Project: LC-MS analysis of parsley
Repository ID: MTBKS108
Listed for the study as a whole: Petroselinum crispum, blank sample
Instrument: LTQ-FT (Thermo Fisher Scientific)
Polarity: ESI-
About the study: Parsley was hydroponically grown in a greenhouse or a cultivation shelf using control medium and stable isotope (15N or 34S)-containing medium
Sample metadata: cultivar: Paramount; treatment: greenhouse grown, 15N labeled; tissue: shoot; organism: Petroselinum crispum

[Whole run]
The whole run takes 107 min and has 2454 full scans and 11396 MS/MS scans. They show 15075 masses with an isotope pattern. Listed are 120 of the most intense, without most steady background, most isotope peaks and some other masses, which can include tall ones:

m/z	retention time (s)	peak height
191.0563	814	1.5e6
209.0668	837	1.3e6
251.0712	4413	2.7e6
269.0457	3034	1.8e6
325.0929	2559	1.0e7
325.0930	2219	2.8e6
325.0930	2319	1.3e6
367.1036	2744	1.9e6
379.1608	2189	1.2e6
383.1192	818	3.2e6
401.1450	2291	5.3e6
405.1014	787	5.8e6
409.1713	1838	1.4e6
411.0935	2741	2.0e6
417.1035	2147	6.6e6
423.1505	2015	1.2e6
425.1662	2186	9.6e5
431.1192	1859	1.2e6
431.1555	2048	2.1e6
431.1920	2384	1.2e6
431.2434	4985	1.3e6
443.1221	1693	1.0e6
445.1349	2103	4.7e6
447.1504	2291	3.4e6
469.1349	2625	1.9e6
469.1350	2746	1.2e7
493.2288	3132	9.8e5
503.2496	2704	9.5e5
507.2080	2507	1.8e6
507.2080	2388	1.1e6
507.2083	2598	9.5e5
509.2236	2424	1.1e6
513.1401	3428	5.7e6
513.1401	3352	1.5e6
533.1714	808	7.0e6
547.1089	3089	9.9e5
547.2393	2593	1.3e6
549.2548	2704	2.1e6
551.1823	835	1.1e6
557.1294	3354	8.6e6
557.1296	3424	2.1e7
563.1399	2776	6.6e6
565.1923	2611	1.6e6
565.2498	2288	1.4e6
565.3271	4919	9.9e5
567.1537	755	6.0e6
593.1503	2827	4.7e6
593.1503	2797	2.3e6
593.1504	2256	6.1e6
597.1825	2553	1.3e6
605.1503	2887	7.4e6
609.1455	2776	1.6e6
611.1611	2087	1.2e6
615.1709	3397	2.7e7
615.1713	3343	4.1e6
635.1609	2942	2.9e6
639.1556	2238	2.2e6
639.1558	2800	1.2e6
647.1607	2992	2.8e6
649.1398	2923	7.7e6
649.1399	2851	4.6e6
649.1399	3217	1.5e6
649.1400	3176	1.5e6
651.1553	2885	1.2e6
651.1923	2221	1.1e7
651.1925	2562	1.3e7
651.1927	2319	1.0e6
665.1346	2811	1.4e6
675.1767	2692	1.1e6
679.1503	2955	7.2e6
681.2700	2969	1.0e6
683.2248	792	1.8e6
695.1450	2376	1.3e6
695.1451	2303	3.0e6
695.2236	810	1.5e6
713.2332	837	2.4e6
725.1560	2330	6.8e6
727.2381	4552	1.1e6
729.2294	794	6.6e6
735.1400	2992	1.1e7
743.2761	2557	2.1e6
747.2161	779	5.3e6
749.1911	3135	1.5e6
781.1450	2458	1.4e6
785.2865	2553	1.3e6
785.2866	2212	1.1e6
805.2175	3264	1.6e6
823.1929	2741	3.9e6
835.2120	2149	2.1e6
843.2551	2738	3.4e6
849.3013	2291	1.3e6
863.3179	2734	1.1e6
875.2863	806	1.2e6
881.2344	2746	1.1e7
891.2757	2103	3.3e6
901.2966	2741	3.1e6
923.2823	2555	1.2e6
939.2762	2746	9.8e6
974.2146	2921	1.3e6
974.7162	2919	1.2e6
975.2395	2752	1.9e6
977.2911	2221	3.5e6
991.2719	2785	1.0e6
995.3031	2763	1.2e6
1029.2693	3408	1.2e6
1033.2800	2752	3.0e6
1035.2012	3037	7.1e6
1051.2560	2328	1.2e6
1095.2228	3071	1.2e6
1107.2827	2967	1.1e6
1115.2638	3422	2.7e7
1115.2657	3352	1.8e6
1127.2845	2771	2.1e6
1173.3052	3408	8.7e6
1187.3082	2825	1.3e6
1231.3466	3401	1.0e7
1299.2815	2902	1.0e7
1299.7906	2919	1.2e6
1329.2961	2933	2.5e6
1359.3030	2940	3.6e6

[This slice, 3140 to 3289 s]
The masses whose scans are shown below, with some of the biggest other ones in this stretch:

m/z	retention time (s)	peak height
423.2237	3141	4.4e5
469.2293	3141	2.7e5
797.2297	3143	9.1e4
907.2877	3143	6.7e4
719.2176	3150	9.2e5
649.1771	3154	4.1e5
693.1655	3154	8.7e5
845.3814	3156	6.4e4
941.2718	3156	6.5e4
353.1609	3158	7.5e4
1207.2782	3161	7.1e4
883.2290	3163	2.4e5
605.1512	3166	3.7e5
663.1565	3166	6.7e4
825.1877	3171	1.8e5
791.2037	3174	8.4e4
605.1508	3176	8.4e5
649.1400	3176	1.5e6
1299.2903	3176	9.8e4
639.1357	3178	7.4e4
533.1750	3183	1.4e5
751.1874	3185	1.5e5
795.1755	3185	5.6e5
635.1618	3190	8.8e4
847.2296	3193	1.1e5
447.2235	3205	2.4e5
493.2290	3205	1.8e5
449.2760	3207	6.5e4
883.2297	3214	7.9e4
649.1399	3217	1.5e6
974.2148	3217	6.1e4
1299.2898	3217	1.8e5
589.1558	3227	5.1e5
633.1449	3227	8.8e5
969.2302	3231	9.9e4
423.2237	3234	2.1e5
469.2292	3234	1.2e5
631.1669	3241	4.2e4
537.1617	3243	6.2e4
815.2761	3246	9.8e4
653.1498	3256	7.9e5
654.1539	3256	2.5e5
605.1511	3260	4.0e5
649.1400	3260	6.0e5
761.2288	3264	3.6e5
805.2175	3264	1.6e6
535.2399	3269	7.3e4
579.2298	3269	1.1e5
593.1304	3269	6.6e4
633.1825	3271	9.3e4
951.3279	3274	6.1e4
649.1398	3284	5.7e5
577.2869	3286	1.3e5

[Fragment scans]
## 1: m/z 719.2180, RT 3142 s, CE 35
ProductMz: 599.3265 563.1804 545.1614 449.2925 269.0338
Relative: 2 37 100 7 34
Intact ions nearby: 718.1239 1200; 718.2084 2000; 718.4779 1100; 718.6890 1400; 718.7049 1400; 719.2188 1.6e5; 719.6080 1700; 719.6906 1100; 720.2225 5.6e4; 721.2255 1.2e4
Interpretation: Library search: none. Ranked ion formulas (unconfirmed): C28H40N4O16P-, score 0.17; C26H45N2O17P2-, score 0.10.

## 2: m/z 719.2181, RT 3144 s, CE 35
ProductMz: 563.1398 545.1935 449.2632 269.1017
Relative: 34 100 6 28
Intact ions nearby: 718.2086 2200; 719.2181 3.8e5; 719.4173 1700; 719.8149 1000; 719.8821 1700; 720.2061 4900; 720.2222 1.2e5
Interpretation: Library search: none. Ranked ion formulas (unconfirmed): C42H34F3N2O4S-, score 0.11.

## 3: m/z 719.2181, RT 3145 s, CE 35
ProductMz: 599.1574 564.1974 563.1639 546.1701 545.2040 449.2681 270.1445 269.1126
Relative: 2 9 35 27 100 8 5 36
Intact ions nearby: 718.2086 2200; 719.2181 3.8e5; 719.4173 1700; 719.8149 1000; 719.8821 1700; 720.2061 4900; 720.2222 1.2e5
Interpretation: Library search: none. Ranked ion formulas (unconfirmed): C28H40N4O16P-, score 0.08.

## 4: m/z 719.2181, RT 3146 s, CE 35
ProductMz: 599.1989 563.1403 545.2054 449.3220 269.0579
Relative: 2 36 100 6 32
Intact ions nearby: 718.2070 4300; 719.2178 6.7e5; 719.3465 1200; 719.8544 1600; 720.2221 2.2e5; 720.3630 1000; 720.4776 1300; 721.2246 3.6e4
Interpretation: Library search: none. Ranked ion formulas (unconfirmed): C26H45N2O17P2-, score 0.08.

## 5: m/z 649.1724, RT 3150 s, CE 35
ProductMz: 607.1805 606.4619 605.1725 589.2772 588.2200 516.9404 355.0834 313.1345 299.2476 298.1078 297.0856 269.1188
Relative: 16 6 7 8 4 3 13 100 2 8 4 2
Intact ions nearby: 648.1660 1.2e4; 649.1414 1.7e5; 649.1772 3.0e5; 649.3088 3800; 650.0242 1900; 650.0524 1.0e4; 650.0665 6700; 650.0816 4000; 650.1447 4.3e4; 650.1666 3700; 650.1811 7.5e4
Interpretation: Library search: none. Ranked ion formulas (unconfirmed): C25H33N2O18-, score 0.26.

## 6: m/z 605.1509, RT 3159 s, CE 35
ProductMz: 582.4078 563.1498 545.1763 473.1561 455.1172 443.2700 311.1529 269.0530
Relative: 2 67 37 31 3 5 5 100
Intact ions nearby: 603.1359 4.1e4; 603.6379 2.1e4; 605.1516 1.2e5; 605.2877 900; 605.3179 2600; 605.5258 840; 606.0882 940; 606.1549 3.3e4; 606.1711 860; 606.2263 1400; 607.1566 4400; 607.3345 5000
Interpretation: Tentative composition C28H29O15-. A better scan would help confirm this. Some main peaks are unassigned, so the spectrum may be mixed.

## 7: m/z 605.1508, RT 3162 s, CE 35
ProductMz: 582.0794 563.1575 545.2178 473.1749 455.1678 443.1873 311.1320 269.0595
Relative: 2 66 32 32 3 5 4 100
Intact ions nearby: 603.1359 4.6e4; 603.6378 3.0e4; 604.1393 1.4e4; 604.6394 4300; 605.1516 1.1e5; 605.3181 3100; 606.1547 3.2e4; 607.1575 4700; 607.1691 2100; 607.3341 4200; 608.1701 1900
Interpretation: Tentative composition C28H29O15-. A better scan would help confirm this. Some main peaks are unassigned, so the spectrum may be mixed.

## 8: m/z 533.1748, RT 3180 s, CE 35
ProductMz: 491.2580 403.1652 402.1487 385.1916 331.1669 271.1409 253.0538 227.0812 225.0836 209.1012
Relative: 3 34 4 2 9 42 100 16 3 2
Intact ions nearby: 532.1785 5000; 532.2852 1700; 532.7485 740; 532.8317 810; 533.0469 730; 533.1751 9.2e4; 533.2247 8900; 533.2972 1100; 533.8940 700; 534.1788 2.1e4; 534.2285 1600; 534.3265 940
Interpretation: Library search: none. Ranked ion formulas (unconfirmed): C17H33N4O13S-, score 0.10.

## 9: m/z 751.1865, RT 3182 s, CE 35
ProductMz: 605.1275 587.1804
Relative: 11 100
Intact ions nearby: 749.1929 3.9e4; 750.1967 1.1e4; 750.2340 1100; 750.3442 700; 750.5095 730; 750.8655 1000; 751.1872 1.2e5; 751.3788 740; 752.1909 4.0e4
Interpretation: Ion formula C37H35O17-; adduct and structure open. A better scan would help confirm this.

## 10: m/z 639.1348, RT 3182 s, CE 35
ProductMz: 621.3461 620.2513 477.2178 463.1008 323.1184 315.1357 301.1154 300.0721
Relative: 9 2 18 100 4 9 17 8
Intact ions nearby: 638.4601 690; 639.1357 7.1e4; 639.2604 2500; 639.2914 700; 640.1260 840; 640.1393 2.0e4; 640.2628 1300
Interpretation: Tentative composition C31H27O15-.

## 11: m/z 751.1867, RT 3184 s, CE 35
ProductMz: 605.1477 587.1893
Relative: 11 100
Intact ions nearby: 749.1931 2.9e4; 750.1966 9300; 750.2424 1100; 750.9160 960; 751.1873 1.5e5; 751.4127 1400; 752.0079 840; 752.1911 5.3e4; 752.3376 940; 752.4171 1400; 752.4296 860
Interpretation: Ion formula C37H35O17-; adduct and structure open. A better scan would help confirm this.

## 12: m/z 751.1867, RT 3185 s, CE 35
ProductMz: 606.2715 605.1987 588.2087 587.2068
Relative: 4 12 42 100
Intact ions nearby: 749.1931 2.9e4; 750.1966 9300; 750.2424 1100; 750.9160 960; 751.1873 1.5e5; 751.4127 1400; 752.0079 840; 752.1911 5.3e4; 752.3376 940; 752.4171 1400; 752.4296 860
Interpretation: Ion formula C37H35O17-; adduct and structure open. A better scan would help confirm this. Some main peaks are unassigned, so the spectrum may be mixed.

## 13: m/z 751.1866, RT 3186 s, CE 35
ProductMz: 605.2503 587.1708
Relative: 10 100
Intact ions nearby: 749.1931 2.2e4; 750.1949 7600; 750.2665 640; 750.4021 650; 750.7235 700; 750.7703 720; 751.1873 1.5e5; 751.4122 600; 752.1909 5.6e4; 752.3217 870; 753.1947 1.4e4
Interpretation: Tentative composition C37H35O17-. A better scan would help confirm this.
Peaks: m/z 587.1708 C36H27O8-

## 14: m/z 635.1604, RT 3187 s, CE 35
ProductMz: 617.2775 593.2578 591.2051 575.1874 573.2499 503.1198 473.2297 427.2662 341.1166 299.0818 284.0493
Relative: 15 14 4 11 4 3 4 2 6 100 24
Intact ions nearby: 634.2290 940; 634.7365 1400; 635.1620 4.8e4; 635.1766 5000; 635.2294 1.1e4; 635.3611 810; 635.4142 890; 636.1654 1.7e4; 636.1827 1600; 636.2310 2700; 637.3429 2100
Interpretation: Tentative composition C29H31O16-. A better scan would help confirm this. Some main peaks are unassigned, so the spectrum may be mixed.

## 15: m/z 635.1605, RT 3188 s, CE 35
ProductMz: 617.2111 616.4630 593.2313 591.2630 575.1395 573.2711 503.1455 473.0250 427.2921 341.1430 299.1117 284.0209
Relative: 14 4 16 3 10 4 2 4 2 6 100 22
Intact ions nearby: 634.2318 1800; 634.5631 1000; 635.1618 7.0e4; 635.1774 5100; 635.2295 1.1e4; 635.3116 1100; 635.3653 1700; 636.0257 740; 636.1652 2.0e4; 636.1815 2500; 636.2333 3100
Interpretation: Tentative composition C29H31O16-. A better scan would help confirm this.

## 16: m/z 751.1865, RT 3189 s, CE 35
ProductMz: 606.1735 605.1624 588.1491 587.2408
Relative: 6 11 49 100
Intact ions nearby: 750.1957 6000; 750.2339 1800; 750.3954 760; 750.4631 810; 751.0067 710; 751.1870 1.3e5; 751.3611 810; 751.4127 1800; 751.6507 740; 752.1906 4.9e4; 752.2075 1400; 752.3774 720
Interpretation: Ion formula C37H35O17-; adduct and structure open. A better scan would help confirm this. Some main peaks are unassigned, so the spectrum may be mixed.

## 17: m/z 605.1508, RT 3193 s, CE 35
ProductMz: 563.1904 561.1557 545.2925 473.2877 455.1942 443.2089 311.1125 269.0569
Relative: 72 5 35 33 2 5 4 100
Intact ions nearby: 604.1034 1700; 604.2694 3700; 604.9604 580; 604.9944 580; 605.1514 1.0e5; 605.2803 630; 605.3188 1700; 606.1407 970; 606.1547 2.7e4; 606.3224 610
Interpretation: Tentative composition C28H29O15-. A better scan would help confirm this. Some main peaks are unassigned, so the spectrum may be mixed.

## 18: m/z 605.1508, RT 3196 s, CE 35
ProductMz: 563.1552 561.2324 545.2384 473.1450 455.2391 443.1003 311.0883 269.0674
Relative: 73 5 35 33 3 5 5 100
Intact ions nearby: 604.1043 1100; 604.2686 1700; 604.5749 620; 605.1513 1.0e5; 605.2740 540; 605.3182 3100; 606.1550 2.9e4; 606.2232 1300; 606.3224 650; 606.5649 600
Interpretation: Tentative composition C28H29O15-. A better scan would help confirm this.
Peaks: m/z 269.0674 C12H13O7-; m/z 443.1003 C22H19O10-; m/z 473.1450 C24H25O10-

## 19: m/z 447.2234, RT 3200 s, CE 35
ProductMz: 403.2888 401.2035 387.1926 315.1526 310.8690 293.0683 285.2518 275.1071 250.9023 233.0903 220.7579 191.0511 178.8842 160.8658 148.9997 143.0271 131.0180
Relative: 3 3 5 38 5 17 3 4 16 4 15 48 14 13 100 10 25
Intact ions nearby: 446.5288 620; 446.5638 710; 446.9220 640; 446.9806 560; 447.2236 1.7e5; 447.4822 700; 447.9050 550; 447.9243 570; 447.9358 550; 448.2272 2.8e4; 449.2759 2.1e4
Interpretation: Tentative composition C21H35O10-. A better scan would help confirm this. Some main peaks are unassigned, so the spectrum may be mixed.

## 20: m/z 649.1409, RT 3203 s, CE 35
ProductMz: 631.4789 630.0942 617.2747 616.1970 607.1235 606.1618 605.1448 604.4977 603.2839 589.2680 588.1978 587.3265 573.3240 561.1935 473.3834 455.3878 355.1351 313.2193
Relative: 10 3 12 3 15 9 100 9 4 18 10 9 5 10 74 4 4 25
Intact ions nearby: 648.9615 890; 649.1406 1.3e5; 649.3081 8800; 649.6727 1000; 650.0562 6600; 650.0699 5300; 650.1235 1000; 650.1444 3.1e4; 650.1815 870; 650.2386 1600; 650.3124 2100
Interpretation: Tentative composition C29H29O17-. Some main peaks are unassigned, so the spectrum may be mixed.

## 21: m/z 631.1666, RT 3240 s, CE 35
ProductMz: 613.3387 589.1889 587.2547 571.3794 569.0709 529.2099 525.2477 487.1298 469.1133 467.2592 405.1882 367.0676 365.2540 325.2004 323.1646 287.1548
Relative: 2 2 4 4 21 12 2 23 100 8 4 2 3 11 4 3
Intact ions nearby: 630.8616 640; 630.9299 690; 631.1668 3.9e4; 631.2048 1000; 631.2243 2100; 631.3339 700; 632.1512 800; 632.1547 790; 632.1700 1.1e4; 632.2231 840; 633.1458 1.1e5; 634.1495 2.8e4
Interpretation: Tentative composition C30H31O15-. A better scan would help confirm this.
Peaks: m/z 469.1133 C24H21O10-

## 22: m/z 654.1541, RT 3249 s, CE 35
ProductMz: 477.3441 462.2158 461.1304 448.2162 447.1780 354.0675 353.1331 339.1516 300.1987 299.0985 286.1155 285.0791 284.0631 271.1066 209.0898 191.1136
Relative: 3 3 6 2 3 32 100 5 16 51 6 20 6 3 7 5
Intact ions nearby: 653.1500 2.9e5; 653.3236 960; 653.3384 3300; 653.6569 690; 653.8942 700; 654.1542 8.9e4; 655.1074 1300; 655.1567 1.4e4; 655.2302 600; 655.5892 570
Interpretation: Tentative composition C32H28F3N4O4S2-. What was isolated is the M+1 isotope of that ion.

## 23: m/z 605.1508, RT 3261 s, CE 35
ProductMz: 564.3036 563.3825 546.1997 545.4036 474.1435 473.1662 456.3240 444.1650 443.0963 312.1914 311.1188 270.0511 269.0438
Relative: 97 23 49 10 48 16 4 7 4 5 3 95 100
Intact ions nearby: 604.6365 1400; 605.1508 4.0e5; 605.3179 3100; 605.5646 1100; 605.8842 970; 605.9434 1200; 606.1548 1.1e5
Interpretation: Tentative composition C28H29O15-. A better scan would help confirm this. Some main peaks are unassigned, so the spectrum may be mixed.

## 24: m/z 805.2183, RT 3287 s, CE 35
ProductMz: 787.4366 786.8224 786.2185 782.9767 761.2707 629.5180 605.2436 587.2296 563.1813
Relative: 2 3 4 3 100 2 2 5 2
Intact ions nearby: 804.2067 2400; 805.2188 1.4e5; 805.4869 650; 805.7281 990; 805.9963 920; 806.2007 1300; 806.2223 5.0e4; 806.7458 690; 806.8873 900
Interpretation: Tentative composition C37H41O20-. A better scan would help confirm this. Some main peaks are unassigned, so the spectrum may be mixed.

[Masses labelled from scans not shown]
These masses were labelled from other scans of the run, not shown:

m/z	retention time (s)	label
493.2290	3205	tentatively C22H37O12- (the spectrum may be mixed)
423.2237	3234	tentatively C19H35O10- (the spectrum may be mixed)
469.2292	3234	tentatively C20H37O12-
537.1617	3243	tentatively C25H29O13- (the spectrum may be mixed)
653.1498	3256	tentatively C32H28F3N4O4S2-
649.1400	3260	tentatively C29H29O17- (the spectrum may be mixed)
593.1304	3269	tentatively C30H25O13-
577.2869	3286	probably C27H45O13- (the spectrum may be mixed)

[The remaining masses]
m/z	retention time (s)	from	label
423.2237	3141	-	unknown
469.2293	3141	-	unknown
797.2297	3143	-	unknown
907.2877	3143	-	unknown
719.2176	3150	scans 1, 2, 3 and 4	unknown
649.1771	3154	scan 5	unknown
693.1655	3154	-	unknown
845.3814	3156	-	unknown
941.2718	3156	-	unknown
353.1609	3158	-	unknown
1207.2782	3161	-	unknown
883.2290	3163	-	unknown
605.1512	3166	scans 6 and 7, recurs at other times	tentatively C28H29O15- (the spectrum may be mixed) (perhaps background, or a peak's tail)
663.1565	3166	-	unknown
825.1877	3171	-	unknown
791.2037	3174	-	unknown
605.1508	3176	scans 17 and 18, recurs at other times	tentatively C28H29O15- (the spectrum may be mixed) (perhaps background, or a peak's tail)
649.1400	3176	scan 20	tentatively C29H29O17- (the spectrum may be mixed)
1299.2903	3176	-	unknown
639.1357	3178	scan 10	tentatively C31H27O15-
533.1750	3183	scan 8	unknown
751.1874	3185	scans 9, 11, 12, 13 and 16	probably C37H35O17-
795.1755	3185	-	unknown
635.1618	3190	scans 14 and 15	tentatively C29H31O16- (the spectrum may be mixed)
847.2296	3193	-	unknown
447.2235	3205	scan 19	tentatively C21H35O10- (the spectrum may be mixed)
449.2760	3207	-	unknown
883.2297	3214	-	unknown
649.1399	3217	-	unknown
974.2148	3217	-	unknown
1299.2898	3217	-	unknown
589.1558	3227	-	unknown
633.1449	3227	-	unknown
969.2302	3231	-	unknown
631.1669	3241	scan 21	tentatively C30H31O15-
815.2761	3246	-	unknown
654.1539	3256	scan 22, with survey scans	probably an isotope peak of 653.1498
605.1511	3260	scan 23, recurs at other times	tentatively C28H29O15- (the spectrum may be mixed) (perhaps background, or a peak's tail)
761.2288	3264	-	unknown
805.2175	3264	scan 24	tentatively C37H41O20- (the spectrum may be mixed)
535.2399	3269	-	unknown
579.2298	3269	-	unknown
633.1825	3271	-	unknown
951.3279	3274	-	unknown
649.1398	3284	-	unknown